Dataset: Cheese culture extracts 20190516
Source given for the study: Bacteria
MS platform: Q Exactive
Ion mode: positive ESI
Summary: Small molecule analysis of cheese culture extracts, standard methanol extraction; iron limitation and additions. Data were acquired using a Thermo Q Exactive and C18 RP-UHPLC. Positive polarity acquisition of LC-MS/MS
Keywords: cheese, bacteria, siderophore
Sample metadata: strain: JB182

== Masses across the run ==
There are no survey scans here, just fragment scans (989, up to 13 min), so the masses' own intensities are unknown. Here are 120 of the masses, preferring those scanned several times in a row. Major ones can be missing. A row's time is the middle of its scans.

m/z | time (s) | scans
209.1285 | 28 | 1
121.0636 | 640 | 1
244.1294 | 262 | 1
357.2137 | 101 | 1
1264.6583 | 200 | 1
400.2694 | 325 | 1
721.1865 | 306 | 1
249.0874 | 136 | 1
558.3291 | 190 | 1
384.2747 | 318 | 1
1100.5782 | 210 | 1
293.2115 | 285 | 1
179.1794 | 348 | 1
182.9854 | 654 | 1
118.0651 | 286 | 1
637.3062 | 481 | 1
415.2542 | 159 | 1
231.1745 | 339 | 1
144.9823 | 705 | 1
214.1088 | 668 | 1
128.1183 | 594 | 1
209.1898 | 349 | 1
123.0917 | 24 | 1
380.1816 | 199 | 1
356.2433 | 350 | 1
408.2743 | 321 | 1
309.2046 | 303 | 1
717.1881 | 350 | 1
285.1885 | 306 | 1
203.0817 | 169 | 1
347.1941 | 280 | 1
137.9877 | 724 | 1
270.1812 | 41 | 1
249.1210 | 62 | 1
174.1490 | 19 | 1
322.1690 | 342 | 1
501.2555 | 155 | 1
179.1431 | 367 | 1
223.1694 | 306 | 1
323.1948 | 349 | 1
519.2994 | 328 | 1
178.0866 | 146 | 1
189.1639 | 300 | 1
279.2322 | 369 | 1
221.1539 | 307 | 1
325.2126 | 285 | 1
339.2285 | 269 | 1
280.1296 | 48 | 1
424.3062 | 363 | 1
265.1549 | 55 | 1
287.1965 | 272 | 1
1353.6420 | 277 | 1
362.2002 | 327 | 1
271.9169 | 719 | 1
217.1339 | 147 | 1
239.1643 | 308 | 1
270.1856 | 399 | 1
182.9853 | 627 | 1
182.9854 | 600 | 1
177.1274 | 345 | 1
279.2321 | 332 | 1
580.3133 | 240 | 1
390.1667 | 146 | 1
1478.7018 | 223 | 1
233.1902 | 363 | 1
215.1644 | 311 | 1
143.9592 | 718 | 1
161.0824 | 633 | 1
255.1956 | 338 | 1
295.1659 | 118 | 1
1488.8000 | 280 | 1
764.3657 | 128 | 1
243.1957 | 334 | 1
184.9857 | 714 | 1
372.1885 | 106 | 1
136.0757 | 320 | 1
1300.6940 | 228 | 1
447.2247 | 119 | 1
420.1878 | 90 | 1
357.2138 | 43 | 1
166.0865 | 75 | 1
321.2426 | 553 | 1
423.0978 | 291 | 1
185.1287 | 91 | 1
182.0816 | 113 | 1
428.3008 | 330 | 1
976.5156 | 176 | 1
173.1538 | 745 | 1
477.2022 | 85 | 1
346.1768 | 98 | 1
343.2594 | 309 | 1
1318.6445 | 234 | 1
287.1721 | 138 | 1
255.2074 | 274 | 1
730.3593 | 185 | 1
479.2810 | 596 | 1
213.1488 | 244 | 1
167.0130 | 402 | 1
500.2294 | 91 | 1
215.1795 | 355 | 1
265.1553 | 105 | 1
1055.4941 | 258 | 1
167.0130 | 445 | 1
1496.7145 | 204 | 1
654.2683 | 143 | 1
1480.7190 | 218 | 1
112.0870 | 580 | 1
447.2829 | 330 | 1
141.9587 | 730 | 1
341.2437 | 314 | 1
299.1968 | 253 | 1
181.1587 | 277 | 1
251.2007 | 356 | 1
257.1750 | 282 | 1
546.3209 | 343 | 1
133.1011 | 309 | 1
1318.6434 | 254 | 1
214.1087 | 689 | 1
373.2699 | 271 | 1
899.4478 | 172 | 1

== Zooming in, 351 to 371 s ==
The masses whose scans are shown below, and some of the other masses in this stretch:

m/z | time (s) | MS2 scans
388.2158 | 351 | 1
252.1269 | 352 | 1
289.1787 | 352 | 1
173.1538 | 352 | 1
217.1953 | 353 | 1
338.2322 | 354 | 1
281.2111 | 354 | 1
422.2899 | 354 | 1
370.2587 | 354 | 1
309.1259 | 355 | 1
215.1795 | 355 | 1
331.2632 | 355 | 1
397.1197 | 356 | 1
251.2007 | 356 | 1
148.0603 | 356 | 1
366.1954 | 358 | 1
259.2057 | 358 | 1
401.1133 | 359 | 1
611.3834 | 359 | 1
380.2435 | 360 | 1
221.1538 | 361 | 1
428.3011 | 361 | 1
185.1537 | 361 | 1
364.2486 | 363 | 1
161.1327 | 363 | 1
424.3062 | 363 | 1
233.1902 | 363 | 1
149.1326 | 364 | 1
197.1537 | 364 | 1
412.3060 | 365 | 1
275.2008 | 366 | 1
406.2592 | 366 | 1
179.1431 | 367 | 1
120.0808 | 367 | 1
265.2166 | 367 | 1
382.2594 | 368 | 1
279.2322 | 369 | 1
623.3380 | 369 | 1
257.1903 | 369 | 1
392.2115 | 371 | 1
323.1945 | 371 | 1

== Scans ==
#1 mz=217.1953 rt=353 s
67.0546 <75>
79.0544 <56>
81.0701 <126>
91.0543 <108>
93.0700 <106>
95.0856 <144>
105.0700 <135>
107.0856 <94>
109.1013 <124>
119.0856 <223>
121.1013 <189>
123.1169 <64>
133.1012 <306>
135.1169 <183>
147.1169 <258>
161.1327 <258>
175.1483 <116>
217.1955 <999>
Fragment formulas: 161.1327 C12H17+, 147.1169 C11H15+, 135.1169 C10H15+, 133.1012 C10H13+, 121.1013 C9H13+, 119.0856 C9H11+. Ion formula C16H25+; adduct and structure open. (p = 1.00)

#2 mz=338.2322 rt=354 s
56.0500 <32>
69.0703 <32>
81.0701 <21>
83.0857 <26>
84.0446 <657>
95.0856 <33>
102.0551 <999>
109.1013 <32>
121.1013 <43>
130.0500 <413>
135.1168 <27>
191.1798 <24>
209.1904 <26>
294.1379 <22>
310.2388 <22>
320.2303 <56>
Ion formula probably C19H32NO4+. (p = 0.85) Likely class: Carboxylic acids and derivatives.

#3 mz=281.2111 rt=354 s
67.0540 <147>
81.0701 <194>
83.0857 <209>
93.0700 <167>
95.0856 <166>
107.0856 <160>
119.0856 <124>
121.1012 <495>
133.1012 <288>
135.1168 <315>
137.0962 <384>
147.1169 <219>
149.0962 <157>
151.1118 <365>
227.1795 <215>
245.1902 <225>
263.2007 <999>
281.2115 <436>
Fragment formulas: 263.2007 C17H27O2+, 121.1012 C9H13+. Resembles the [M+H-2H2O]+ spectrum of FA 18:2;O3 (m/z 293.2111); the precursor differs by -C. That gives C17H29O3+. The formula is firmer than the structure.

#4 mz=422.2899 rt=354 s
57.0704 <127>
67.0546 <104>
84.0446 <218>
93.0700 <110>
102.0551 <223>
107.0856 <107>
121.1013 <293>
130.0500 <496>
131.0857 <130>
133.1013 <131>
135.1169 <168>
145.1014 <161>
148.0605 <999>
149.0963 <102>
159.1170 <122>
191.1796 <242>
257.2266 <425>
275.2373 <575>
Peaks explained: 275.2373 C19H31O+, 148.0605 C5H10NO4+, 130.0500 C5H8NO3+. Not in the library, but it fragments like FA 16:3 amide of glutamic acid offset by +42.0470 = +C3H6. So [M+H]+ of C24H39NO5. Likely change: C3H6 more (longer chain).

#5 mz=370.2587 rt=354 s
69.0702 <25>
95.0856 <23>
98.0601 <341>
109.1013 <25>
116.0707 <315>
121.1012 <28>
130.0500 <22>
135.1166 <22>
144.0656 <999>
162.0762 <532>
C20H36NO5+; most likely C20H35NO5 as [M+H]+. No structure assigned. (p = 0.98)

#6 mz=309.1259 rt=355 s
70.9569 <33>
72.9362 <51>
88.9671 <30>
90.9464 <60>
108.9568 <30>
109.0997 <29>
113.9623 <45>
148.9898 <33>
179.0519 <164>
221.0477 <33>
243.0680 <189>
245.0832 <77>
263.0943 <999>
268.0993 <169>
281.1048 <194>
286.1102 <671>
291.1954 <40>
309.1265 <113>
Reads as iron adduct ion (FeC14H25N2O2+). (p = 0.58)

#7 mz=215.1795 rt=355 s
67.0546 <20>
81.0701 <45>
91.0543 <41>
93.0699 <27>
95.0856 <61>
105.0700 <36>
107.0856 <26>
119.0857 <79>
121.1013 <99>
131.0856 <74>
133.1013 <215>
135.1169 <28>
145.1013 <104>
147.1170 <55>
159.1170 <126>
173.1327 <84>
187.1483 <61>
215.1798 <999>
Assigned ions: 159.1170 C12H15+, 145.1013 C11H13+, 133.1013 C10H13+. Ion formula C16H23+; adduct and structure open. (p = 1.00)

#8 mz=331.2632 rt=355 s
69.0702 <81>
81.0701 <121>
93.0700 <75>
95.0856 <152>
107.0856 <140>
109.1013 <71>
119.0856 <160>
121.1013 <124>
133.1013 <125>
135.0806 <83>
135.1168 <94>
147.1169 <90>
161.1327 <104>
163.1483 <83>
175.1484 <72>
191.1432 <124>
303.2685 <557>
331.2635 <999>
Fragment formulas: 303.2685 C21H35O+, 119.0856 C9H11+, 95.0856 C7H11+. Ion formula C22H35O2+; adduct and structure open. (p = 1.00)

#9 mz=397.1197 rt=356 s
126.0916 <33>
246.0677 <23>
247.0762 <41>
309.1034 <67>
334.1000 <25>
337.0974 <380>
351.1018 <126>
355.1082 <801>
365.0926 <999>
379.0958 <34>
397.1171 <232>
Losses from the precursor: CH4O to 365.0926, C2H2O to 355.1082. Formula candidates: C24H17N2O4+ 0.11.

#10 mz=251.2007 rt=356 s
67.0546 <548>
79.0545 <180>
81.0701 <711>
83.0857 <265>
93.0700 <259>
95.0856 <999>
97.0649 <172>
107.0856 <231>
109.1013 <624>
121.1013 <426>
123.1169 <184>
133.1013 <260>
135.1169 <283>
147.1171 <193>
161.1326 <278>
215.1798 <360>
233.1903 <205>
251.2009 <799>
Fragment formulas: 95.0856 C7H11+, 81.0701 C6H9+. Ion formula C16H27O2+; adduct and structure open. (p = 1.00) Likely class: Fatty Acyls.

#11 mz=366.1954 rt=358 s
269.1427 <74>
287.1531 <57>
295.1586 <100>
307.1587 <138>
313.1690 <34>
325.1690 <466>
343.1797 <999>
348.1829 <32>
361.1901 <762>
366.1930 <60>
Reads as metal adduct ion. (p = 0.68)

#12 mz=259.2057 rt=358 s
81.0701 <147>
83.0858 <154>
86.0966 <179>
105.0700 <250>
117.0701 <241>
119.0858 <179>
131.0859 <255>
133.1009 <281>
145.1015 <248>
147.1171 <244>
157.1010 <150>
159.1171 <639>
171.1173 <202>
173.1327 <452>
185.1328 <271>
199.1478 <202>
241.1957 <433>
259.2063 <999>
Assigned product ions: 241.1957 C18H25+, 173.1327 C13H17+, 159.1171 C12H15+, 133.1009 C10H13+. Level 4: C18H27O+.

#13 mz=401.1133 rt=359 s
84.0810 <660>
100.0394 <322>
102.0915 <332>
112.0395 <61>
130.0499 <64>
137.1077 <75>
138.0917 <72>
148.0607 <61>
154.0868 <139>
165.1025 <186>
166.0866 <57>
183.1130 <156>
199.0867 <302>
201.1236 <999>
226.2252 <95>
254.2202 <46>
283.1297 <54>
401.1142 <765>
Small ions: 165.1025 C9H13N2O+, 154.0868 C8H12NO2+, 102.0915 C5H12NO+, 100.0394 C4H6NO2+, 84.0810 C5H10N+. Often a marker: 84.0810 (lysine or pipecolate immonium); isomers are possible. Formula candidates: C23H17N2O5+ 0.87. The first would be C23H16N2O5 as [M+H]+.

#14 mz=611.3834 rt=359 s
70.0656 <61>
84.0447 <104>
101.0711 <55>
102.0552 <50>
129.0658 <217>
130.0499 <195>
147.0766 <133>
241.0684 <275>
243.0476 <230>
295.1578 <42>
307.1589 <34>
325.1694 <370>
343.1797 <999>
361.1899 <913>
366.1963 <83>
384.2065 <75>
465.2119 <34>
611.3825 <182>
Small ions: 147.0766 C5H11N2O3+, 130.0499 C5H8NO3+, 129.0658 C5H9N2O2+, 84.0447 C4H6NO+, 70.0656 C4H8N+.

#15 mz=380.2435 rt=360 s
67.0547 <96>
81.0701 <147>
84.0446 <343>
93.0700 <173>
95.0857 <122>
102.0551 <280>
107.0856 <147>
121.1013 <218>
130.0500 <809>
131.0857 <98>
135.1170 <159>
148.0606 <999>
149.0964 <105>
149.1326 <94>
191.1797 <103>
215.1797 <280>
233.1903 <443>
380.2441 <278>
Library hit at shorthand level: FA 16:3 amide of glutamic acid | C21H33NO5 | [M+H]+. Class: N-acyl amide.

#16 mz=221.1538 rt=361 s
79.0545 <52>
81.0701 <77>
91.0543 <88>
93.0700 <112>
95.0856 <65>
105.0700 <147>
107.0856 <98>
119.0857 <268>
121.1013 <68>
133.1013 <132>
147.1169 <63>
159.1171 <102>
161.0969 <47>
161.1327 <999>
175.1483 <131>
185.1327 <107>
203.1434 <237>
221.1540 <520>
Peaks explained: 203.1434 C14H19O+, 161.1327 C12H17+, 119.0857 C9H11+. C14H21O2+; most likely C14H20O2 as [M+H]+. No structure assigned. (p = 0.85)

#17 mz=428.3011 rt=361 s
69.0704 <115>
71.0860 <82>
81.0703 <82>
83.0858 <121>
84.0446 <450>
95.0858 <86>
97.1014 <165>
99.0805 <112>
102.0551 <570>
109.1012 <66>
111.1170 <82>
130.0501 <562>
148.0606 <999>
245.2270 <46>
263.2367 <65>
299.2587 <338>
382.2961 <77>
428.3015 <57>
C23H42NO6+; most likely C23H41NO6 as [M+H]+. No structure assigned. (p = 0.92) Likely class: Carboxylic acids and derivatives.

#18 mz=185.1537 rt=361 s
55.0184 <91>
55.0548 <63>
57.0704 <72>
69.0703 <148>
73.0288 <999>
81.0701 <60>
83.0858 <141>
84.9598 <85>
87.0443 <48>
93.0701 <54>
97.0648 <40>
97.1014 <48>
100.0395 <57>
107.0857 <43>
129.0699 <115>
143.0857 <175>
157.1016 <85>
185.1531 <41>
Ion formula C11H21O2+; adduct and structure open. This scan alone may not settle the call. (p = 0.96)

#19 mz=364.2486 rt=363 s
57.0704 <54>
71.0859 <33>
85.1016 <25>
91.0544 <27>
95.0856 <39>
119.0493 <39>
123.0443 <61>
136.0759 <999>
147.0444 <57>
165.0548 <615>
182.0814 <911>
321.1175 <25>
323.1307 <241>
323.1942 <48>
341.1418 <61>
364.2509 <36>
[M+H]+ of N-Dodecanoyl-L-Tyrosine (C21H33NO4); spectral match. C(CCCC)CCCCCCC(=O)NC(Cc1ccc(O)cc1)C(=O)O The spectrum does not place double bonds or branches.

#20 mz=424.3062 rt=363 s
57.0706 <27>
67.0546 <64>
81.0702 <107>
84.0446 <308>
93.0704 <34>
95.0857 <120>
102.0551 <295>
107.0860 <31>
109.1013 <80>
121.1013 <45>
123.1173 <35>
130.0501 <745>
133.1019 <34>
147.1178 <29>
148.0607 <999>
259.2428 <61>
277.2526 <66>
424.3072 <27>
Lipid FA 19:2 amide of glutamic acid (C24H41NO5, [M+H]+), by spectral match. Class: N-acyl amide.

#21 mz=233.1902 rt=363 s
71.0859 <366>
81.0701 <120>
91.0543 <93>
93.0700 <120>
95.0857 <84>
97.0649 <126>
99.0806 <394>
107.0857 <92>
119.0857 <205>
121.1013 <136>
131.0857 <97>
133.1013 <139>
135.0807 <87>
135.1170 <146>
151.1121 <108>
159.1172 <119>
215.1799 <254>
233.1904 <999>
Ion formula C16H25O+; adduct and structure open. (p = 1.00)

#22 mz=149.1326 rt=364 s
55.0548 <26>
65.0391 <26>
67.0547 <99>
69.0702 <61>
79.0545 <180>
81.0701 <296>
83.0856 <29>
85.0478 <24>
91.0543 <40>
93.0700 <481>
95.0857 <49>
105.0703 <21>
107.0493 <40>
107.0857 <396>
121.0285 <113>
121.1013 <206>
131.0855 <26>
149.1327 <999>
Ion formula C11H17+; adduct and structure open. (p = 1.00)

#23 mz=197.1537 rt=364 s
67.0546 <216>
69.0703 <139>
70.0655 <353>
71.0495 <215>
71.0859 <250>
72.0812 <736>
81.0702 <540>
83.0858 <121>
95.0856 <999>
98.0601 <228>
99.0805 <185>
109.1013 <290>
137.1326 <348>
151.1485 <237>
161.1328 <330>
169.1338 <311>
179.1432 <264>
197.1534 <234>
Losses from the precursor: H2O to 179.1432, 2 H2O to 161.1328, CH2O2 to 151.1485, C2H4O2 to 137.1326. Small ions: 169.1338 C9H17N2O+, 137.1326 C10H17+, 109.1013 C8H13+, 95.0856 C7H11+, 81.0702 C6H9+.

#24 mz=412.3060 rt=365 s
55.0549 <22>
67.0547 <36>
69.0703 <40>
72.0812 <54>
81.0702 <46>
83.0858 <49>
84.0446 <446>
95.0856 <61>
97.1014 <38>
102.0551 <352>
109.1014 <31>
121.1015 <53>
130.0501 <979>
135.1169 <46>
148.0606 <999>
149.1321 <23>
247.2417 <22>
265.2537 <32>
Tentatively the lipid FA 18:1 amide of glutamic acid (C23H41NO5, [M+H]+). (p = 0.52)

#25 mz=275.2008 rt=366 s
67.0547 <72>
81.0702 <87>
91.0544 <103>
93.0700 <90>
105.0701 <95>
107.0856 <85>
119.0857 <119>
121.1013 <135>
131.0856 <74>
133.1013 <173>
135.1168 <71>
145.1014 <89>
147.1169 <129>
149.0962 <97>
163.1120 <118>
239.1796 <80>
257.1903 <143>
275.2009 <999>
Losses: H2O (water) to 257.1903. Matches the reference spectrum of FA 18:4;O: C18H28O3, ion [M+H-H2O]+.

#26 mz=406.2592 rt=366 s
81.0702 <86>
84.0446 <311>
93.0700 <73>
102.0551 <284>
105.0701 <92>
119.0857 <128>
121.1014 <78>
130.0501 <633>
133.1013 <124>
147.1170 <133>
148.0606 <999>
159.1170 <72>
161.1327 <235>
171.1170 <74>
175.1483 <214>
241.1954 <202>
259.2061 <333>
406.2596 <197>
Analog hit: FA 16:3 amide of glutamic acid | [M+H]+ | delta +26.0157 | +C2H2. That gives C23H35NO5 ([M+H]+). Most simply C2H2 more (two carbons and a double bond), position undetermined.

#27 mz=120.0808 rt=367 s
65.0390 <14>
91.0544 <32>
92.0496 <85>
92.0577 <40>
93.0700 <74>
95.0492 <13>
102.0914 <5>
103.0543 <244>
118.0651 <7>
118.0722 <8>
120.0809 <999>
Fragments: 103.0543 C8H7+, 93.0700 C7H9+, 92.0496 C6H6N+, 91.0544 C7H7+. Ion formula C8H10N+; adduct and structure open. (p = 1.00)

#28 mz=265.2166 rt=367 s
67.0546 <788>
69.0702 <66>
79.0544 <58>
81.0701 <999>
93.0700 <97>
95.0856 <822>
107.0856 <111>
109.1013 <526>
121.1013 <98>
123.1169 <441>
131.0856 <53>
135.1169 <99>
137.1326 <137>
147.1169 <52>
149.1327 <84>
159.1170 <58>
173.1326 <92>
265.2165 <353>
Assigned product ions: 95.0856 C7H11+, 81.0701 C6H9+, 67.0546 C5H7+. Ion formula C17H29O2+; adduct and structure open. (p = 1.00)

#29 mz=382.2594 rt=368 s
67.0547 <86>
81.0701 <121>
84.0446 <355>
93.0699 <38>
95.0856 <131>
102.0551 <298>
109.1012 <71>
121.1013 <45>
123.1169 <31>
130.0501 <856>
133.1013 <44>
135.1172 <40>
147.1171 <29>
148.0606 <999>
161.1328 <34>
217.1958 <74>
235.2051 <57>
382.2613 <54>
C21H36NO5+; most likely C21H35NO5 as [M+H]+. No structure assigned. (p = 0.95) Likely class: Carboxylic acids and derivatives.

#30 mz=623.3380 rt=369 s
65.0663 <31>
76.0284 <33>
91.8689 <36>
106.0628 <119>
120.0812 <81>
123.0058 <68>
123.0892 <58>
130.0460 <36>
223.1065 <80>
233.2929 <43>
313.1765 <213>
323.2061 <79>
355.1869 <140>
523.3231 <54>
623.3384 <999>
C27H48N6NaO9+; most likely C27H48N6O9 as [M+Na]+. No structure assigned. (p = 0.98)

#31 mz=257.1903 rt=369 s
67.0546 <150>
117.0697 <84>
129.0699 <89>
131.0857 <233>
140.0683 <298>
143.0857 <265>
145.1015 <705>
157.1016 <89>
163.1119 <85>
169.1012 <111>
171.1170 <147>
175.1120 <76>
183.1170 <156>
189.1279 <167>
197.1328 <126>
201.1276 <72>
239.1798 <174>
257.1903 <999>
Elutes with scan 25, and together they fit one molecule, C18H28O3, as [M+H-H2O]+ there and [M+H-2H2O]+ here. So this ion is probably C18H25O+.

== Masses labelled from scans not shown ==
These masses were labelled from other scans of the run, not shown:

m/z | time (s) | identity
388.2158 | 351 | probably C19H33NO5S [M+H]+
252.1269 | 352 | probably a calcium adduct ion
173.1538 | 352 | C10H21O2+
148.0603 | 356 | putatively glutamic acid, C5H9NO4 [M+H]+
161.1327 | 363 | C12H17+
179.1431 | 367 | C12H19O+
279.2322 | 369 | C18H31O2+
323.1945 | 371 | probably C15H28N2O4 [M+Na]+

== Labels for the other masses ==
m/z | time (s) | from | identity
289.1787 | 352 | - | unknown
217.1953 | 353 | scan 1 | C16H25+
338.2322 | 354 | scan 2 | tentatively C19H32NO4+
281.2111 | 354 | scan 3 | C17H29O3+
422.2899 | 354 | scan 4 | probably C24H39NO5 [M+H]+
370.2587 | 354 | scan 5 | probably C20H35NO5 [M+H]+
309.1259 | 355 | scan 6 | probably an iron adduct ion
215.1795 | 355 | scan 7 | C16H23+
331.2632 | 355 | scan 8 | C22H35O2+
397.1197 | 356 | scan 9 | unknown
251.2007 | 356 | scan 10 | C16H27O2+
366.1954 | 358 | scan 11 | probably a metal adduct ion
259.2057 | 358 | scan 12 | C18H27O+
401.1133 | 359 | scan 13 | unknown
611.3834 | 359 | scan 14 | unknown
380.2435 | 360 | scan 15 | putatively FA 16:3 amide of glutamic acid, C21H33NO5 [M+H]+
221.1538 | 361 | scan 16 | probably C14H20O2 [M+H]+
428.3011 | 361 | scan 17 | probably C23H41NO6 [M+H]+
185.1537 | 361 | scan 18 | probably C11H21O2+
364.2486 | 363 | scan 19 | putatively N-Dodecanoyl-L-Tyrosine or an isomer, C21H33NO4 [M+H]+
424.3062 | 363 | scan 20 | putatively FA 19:2 amide of glutamic acid, C24H41NO5 [M+H]+
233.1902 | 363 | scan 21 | C16H25O+
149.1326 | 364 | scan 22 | C11H17+
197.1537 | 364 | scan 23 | unknown
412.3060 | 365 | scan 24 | tentatively FA 18:1 amide of glutamic acid, C23H41NO5 [M+H]+
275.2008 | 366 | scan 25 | putatively FA 18:4;O, C18H28O3 [M+H-H2O]+
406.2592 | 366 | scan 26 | probably C23H35NO5 [M+H]+
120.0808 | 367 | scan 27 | C8H10N+
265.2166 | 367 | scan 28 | C17H29O2+
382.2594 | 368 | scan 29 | probably C21H35NO5 [M+H]+
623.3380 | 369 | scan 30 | probably C27H48N6O9 [M+Na]+
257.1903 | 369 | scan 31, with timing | probably [M+H-2H2O]+ of the molecule that gives 275.2008 (putatively FA 18:4;O)
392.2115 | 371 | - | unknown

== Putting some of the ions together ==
- At 366 s, 2 masses probably come from one molecule, putatively FA 18:4;O (C18H28O3): 275.2008 [M+H-H2O]+ and 257.1903 [M+H-2H2O]+.